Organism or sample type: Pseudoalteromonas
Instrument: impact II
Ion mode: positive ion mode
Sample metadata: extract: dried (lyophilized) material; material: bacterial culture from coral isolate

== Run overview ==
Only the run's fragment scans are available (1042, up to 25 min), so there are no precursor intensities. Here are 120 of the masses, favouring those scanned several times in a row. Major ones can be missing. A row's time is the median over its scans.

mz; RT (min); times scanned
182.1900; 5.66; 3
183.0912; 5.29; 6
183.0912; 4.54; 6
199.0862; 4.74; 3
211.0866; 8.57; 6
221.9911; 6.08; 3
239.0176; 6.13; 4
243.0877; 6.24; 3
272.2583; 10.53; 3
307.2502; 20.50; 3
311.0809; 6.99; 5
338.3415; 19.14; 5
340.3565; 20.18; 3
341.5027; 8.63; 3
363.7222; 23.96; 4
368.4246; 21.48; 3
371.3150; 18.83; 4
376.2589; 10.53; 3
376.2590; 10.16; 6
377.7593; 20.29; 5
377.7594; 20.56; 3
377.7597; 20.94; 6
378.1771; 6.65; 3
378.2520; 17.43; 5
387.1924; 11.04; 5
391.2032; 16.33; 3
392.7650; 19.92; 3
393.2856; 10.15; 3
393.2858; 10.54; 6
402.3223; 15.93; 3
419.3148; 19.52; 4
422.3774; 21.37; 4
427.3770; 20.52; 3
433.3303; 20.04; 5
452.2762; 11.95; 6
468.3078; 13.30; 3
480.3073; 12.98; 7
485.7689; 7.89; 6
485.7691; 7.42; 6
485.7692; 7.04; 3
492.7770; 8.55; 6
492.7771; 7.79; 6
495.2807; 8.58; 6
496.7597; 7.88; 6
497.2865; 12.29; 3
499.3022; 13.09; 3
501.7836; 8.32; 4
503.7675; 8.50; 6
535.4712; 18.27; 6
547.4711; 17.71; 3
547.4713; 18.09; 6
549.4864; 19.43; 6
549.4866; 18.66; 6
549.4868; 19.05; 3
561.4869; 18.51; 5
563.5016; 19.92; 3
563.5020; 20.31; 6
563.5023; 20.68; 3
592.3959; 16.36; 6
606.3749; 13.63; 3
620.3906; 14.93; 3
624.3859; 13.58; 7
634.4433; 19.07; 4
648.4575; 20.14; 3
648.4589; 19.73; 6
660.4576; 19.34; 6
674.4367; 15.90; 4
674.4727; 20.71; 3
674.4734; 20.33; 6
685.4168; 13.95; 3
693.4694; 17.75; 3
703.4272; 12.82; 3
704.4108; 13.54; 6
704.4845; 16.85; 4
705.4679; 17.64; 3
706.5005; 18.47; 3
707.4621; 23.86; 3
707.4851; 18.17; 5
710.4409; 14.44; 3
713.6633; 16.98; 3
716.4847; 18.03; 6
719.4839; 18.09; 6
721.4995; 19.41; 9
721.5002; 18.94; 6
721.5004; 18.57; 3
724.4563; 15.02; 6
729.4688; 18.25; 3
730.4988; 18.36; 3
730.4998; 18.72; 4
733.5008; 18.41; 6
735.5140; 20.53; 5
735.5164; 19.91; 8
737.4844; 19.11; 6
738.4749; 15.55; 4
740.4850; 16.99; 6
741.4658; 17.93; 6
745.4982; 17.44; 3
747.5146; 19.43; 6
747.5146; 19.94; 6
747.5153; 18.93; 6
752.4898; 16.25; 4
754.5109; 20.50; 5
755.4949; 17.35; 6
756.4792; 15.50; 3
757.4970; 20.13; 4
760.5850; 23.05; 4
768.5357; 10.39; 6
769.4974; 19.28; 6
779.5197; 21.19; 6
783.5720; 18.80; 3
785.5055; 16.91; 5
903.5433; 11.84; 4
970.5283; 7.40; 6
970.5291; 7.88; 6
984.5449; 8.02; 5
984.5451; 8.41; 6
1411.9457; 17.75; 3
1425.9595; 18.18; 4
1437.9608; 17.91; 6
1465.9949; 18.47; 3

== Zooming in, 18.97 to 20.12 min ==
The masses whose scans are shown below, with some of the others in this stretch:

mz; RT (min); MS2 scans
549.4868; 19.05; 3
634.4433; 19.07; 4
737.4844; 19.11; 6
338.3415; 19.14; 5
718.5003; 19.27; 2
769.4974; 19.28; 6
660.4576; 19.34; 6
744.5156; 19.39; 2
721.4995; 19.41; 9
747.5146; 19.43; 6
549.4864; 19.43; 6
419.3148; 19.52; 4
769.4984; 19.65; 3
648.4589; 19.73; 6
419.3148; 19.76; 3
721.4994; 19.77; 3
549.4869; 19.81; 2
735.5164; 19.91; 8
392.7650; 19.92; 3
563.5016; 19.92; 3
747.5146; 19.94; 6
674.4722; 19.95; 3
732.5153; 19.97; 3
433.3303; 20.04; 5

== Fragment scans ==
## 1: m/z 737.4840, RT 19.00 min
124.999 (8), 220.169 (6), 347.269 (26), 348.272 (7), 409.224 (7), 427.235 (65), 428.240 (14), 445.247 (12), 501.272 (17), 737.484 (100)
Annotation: Tentative formulas, best first: C40H70N2O8P+ 0.19. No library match.

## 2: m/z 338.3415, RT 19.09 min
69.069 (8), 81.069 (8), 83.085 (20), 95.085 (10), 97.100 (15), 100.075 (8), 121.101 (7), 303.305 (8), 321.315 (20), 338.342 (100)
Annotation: C22H44NO+; most likely C22H43NO as [M+H]+. No structure assigned.
Annotated peaks: 338.342: C22H44NO+ (precursor); 321.315: C22H41O+ loss of NH3; 100.075: C5H10NO+; 97.100: C7H13+; 95.085: C7H11+; 83.085: C6H11+; 81.069: C6H9+; 69.069: C5H9+

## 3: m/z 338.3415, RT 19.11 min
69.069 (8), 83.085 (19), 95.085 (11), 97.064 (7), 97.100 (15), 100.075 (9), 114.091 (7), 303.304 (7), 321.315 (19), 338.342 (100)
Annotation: C22H44NO+; most likely C22H43NO as [M+H]+. No structure assigned.
Annotated peaks: 338.342: C22H44NO+ (precursor); 321.315: C22H41O+ loss of NH3; 303.304: C22H39+ loss of H2O + NH3; 114.091: C6H12NO+; 100.075: C5H10NO+; 97.100: C7H13+; 97.064: C6H9O+; 95.085: C7H11+; 83.085: C6H11+

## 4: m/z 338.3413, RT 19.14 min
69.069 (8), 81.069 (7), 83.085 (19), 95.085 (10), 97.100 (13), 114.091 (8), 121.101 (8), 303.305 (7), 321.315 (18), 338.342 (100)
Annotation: C22H44NO+; most likely C22H43NO as [M+H]+. No structure assigned.
Annotated peaks: 338.342: C22H44NO+ (precursor); 321.315: C22H41O+ loss of NH3; 114.091: C6H12NO+; 97.100: C7H13+; 95.085: C7H11+; 83.085: C6H11+; 81.069: C6H9+; 69.069: C5H9+

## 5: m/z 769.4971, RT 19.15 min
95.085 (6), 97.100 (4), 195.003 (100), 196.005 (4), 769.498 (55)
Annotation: The ion is C40H75NaO10P+. A better scan would help confirm this.

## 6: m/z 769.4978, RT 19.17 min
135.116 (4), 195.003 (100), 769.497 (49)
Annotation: C40H75NaO10P+; most likely C40H75O10P as [M+Na]+. No structure assigned. Class: Glycerophospholipids.
Annotated peaks: 769.497: C40H75NaO10P+ (precursor); 195.003: C3H9NaO6P+

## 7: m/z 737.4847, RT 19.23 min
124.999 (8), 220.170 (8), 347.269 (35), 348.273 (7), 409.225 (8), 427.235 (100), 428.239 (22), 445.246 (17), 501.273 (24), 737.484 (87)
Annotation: Tentative formulas, best first: C40H70N2O8P+ 0.14. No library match.

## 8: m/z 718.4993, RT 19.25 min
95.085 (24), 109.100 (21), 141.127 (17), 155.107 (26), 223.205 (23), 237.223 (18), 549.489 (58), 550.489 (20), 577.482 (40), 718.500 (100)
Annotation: Ion formula probably C38H73NO9P+. Class: Glycerophospholipids.
Annotated peaks: 718.500: C38H73NO9P+ (precursor); 577.482: C36H65O5+ loss of C2H8NO4P; 223.205: C15H27O+; 155.107: C9H15O2+; 141.127: C9H17O+; 109.100: C8H13+; 95.085: C7H11+

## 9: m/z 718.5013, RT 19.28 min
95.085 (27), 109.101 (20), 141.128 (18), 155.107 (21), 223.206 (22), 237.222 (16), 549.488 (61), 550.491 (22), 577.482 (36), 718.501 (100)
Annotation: Probably PS O-32:2, C38H72NO9P, as [M+H]+.
Annotated peaks: 718.501: C38H73NO9P+ (precursor); 577.482: C36H65O5+ loss of C2H8NO4P; 549.488: C35H65O4+ loss of C3H8NO5P; 155.107: C9H15O2+; 141.128: C9H17O+; 109.101: C8H13+; 95.085: C7H11+

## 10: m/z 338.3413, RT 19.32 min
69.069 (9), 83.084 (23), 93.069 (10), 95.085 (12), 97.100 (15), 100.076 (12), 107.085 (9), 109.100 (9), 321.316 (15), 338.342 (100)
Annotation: C22H44NO+; most likely C22H43NO as [M+H]+. No structure assigned.
Annotated peaks: 338.342: C22H44NO+ (precursor); 109.100: C8H13+; 107.085: C8H11+; 100.076: C5H10NO+; 97.100: C7H13+; 95.085: C7H11+; 93.069: C7H9+; 83.084: C6H11+; 69.069: C5H9+

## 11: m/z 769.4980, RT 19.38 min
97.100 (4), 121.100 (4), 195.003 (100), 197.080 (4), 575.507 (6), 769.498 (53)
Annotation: C40H75NaO10P+; most likely C40H75O10P as [M+Na]+. No structure assigned.
Annotated peaks: 769.498: C40H75NaO10P+ (precursor); 195.003: C3H9NaO6P+

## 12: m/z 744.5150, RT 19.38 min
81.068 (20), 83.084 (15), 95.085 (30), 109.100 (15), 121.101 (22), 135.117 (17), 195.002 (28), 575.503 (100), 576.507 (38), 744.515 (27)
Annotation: Probably PS O-34:3, C40H74NO9P, as [M+H]+.
Annotated peaks: 744.515: C40H75NO9P+ (precursor); 575.503: C37H67O4+ loss of C3H8NO5P; 135.117: C10H15+; 109.100: C8H13+; 95.085: C7H11+; 83.084: C6H11+

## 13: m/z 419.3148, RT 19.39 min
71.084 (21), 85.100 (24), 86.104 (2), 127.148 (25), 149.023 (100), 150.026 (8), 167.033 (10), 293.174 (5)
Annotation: Likely Diisononyl phthalate, CC(C)CCCCCCOC(=O)c1ccccc1C(=O)OCCCCCCC(C)C or a close isomer (C26H42O4, [M+H]+). Class: Benzene and substituted derivatives.
Annotated peaks: 293.174: C17H25O4+ loss of C9H18; 167.033: C8H7O4+; 149.023: C8H5O3+; 127.148: C9H19+; 85.100: C6H13+

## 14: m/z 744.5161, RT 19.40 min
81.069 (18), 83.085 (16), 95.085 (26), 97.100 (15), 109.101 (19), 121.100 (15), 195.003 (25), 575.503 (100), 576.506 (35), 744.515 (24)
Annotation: Ion formula probably C40H75NO9P+.
Annotated peaks: 744.515: C40H75NO9P+ (precursor); 575.503: C37H67O4+ loss of C3H8NO5P; 109.101: C8H13+; 97.100: C7H13+; 95.085: C7H11+; 83.085: C6H11+; 81.069: C6H9+

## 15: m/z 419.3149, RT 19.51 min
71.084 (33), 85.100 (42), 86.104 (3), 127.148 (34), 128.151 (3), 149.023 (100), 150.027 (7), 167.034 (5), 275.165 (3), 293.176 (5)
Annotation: Likely Diisononyl phthalate, CC(C)CCCCCCOC(=O)c1ccccc1C(=O)OCCCCCCC(C)C or a close isomer (C26H42O4, [M+H]+).
Annotated peaks: 167.034: C8H7O4+; 149.023: C8H5O3+; 127.148: C9H19+; 85.100: C6H13+; 71.084: C5H11+

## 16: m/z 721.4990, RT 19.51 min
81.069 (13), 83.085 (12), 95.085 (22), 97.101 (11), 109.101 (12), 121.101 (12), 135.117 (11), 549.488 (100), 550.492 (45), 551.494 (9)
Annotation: The ion is C38H74O10P+.
Annotated peaks: 135.117: C10H15+; 109.101: C8H13+; 97.101: C7H13+; 95.085: C7H11+; 83.085: C6H11+; 81.069: C6H9+

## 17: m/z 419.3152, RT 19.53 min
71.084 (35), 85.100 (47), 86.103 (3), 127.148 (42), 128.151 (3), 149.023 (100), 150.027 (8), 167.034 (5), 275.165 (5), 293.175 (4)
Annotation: Likely Diisononyl phthalate, CC(C)CCCCCCOC(=O)c1ccccc1C(=O)OCCCCCCC(C)C or a close isomer (C26H42O4, [M+H]+). Class: Benzene and substituted derivatives.
Annotated peaks: 167.034: C8H7O4+; 149.023: C8H5O3+; 127.148: C9H19+; 85.100: C6H13+

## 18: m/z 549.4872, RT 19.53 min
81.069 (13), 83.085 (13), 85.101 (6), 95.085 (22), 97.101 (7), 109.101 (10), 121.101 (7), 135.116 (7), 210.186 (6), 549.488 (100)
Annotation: Ion formula probably C35H65O4+.
Annotated peaks: 549.488: C35H65O4+ (precursor); 135.116: C10H15+; 109.101: C8H13+; 97.101: C7H13+; 95.085: C7H11+; 85.101: C6H13+; 83.085: C6H11+; 81.069: C6H9+

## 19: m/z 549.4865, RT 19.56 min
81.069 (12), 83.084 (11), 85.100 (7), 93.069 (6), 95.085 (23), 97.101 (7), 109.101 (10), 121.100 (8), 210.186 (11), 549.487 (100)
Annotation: Ion formula probably C35H65O4+.
Annotated peaks: 549.487: C35H65O4+ (precursor); 109.101: C8H13+; 97.101: C7H13+; 95.085: C7H11+; 93.069: C7H9+; 85.100: C6H13+; 83.084: C6H11+; 81.069: C6H9+

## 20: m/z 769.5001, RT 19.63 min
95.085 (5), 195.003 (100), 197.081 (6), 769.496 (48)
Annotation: Ion formula probably C40H75NaO10P+. A better scan would help confirm this.

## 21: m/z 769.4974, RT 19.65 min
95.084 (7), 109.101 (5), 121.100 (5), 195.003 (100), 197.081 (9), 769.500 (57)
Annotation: Ion formula probably C40H75NaO10P+.
Annotated peaks: 769.500: C40H75NaO10P+ (precursor); 197.081: C10H13O4+; 195.003: C3H9NaO6P+; 109.101: C8H13+; 95.084: C7H11+

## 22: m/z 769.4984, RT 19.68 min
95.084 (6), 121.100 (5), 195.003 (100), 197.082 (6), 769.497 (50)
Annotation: C40H75NaO10P+; most likely C40H75O10P as [M+Na]+. No structure assigned. Class: Glycerophospholipids.
Annotated peaks: 769.497: C40H75NaO10P+ (precursor); 195.003: C3H9NaO6P+; 95.084: C7H11+

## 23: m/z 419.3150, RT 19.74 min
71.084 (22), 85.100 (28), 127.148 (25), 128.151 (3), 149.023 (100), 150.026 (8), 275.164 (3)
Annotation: Likely Diisononyl phthalate, CC(C)CCCCCCOC(=O)c1ccccc1C(=O)OCCCCCCC(C)C or a close isomer (C26H42O4, [M+H]+).
Annotated peaks: 149.023: C8H5O3+; 127.148: C9H19+; 85.100: C6H13+; 71.084: C5H11+

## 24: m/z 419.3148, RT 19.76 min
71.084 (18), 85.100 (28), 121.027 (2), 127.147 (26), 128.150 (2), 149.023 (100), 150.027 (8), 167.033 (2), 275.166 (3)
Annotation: Likely Diisononyl phthalate, CC(C)CCCCCCOC(=O)c1ccccc1C(=O)OCCCCCCC(C)C or a close isomer (C26H42O4, [M+H]+).
Annotated peaks: 149.023: C8H5O3+; 127.147: C9H19+; 85.100: C6H13+

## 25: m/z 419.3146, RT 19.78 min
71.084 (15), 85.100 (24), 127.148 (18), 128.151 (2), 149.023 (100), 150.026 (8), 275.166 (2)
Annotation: Likely Diisononyl phthalate, CC(C)CCCCCCOC(=O)c1ccccc1C(=O)OCCCCCCC(C)C or a close isomer (C26H42O4, [M+H]+).
Annotated peaks: 149.023: C8H5O3+; 127.148: C9H19+; 85.100: C6H13+

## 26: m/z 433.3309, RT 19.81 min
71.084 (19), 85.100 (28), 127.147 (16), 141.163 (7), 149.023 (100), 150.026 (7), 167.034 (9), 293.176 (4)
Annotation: C27H45O4+; most likely C27H44O4 as [M+H]+. No structure assigned.
Annotated peaks: 167.034: C8H7O4+; 149.023: C8H5O3+; 141.163: C10H21+; 127.147: C9H19+; 85.100: C6H13+

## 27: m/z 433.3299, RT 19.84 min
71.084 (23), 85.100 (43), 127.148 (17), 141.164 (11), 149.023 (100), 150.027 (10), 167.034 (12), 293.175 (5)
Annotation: C27H45O4+; most likely C27H44O4 as [M+H]+. No structure assigned. Class: Benzene and substituted derivatives.
Annotated peaks: 293.175: C17H25O4+ loss of C10H20; 167.034: C8H7O4+; 149.023: C8H5O3+; 141.164: C10H21+; 127.148: C9H19+; 85.100: C6H13+; 71.084: C5H11+

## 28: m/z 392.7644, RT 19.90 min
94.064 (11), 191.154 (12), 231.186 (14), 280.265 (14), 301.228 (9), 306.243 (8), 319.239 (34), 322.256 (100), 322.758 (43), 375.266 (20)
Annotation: Small ions: 94.064 C6H8N+. No confident formula. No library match.

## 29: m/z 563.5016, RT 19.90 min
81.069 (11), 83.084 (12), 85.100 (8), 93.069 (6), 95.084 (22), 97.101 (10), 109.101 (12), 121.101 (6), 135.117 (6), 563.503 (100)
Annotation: Ion formula probably C36H67O4+.
Annotated peaks: 563.503: C36H67O4+ (precursor); 135.117: C10H15+; 109.101: C8H13+; 97.101: C7H13+; 95.084: C7H11+; 93.069: C7H9+; 85.100: C6H13+; 83.084: C6H11+; 81.069: C6H9+

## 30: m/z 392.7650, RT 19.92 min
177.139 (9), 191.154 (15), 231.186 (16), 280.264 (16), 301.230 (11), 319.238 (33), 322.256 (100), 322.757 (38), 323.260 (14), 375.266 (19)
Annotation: No confident formula. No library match.

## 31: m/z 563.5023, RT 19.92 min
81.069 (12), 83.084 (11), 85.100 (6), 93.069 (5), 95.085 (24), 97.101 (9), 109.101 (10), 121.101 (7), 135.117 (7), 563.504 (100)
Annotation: Ion formula probably C36H67O4+.
Annotated peaks: 563.504: C36H67O4+ (precursor); 135.117: C10H15+; 109.101: C8H13+; 97.101: C7H13+; 95.085: C7H11+; 93.069: C7H9+; 85.100: C6H13+; 83.084: C6H11+; 81.069: C6H9+

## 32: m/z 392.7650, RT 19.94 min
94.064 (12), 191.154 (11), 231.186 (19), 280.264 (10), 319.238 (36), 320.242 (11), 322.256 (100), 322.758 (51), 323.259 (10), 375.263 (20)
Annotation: Small ions: 94.064 C6H8N+. No confident formula. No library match.

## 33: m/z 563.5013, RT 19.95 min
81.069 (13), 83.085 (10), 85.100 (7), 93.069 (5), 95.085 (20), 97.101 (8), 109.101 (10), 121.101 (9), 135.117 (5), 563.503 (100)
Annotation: Tentative formulas, best first: C36H67O4+ 0.83. Under C36H67O4+: peaks explained: 135.117 C10H15+, 109.101 C8H13+, 97.101 C7H13+, 95.085 C7H11+, 93.069 C7H9+, 83.085 C6H11+, 81.069 C6H9+. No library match.

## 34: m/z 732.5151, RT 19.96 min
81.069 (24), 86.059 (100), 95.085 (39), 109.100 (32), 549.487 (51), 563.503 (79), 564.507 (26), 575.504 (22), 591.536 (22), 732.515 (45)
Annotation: Ion formula probably C39H75NO9P+.
Annotated peaks: 732.515: C39H75NO9P+ (precursor); 563.503: C36H67O4+ loss of C3H8NO5P; 549.487: C35H65O4+ loss of C4H10NO5P; 109.100: C8H13+; 95.085: C7H11+; 86.059: C4H8NO+; 81.069: C6H9+

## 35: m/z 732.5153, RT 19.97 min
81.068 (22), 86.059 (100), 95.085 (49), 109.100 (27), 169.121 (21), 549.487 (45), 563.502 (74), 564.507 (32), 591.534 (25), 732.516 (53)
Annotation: Ion formula probably C39H75NO9P+.
Annotated peaks: 732.516: C39H75NO9P+ (precursor); 591.534: C38H71O4+ loss of CH4NO5P; 563.502: C36H67O4+ loss of C3H8NO5P; 549.487: C35H65O4+ loss of C4H10NO5P; 169.121: C10H17O2+; 109.100: C8H13+; 95.085: C7H11+; 86.059: C4H8NO+

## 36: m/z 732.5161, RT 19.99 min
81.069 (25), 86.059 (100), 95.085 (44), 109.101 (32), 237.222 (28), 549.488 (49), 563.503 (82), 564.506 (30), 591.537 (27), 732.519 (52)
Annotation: Ion formula probably C39H75NO9P+.
Annotated peaks: 732.519: C39H75NO9P+ (precursor); 563.503: C36H67O4+ loss of C3H8NO5P; 109.101: C8H13+; 95.085: C7H11+; 86.059: C4H8NO+; 81.069: C6H9+

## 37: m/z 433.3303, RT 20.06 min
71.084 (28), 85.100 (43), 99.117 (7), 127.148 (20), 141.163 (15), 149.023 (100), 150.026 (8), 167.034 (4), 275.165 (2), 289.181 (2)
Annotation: C27H45O4+; most likely C27H44O4 as [M+H]+. No structure assigned.
Annotated peaks: 149.023: C8H5O3+; 141.163: C10H21+; 127.148: C9H19+; 99.117: C7H15+; 85.100: C6H13+

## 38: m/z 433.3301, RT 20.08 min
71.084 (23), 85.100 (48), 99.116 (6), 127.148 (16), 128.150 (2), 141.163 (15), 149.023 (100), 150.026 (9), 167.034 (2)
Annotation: C27H45O4+; most likely C27H44O4 as [M+H]+. No structure assigned. Class: Benzene and substituted derivatives.
Annotated peaks: 149.023: C8H5O3+; 141.163: C10H21+; 127.148: C9H19+; 99.116: C7H15+; 85.100: C6H13+

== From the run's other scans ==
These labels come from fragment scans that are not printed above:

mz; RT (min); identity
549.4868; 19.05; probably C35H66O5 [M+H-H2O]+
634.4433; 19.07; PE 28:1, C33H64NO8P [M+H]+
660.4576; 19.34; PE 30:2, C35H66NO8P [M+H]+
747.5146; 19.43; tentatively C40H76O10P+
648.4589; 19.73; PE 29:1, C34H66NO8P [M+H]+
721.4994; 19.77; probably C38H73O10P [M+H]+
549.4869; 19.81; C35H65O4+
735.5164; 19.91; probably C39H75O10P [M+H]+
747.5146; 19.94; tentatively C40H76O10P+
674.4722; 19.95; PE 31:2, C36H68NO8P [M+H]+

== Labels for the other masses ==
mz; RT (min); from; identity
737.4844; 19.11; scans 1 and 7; no label
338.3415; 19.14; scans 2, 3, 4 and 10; probably C22H43NO [M+H]+
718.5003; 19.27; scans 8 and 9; likely PS O-32:2, C38H72NO9P [M+H]+
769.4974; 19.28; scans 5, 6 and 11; probably C40H75O10P [M+Na]+
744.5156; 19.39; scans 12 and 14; likely PS O-34:3, C40H74NO9P [M+H]+
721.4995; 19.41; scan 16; C38H74O10P+
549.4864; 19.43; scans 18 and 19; tentatively C35H65O4+
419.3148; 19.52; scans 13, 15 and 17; likely Diisononyl phthalate or an isomer, C26H42O4 [M+H]+, usually a lab contaminant
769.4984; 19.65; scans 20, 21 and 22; probably C40H75O10P [M+Na]+
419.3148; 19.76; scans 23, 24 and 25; likely Diisononyl phthalate or an isomer, C26H42O4 [M+H]+, usually a lab contaminant
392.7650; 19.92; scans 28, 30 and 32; no label
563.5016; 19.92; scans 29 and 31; tentatively C36H67O4+
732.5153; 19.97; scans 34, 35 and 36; tentatively C39H75NO9P+
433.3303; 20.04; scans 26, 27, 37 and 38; probably C27H44O4 [M+H]+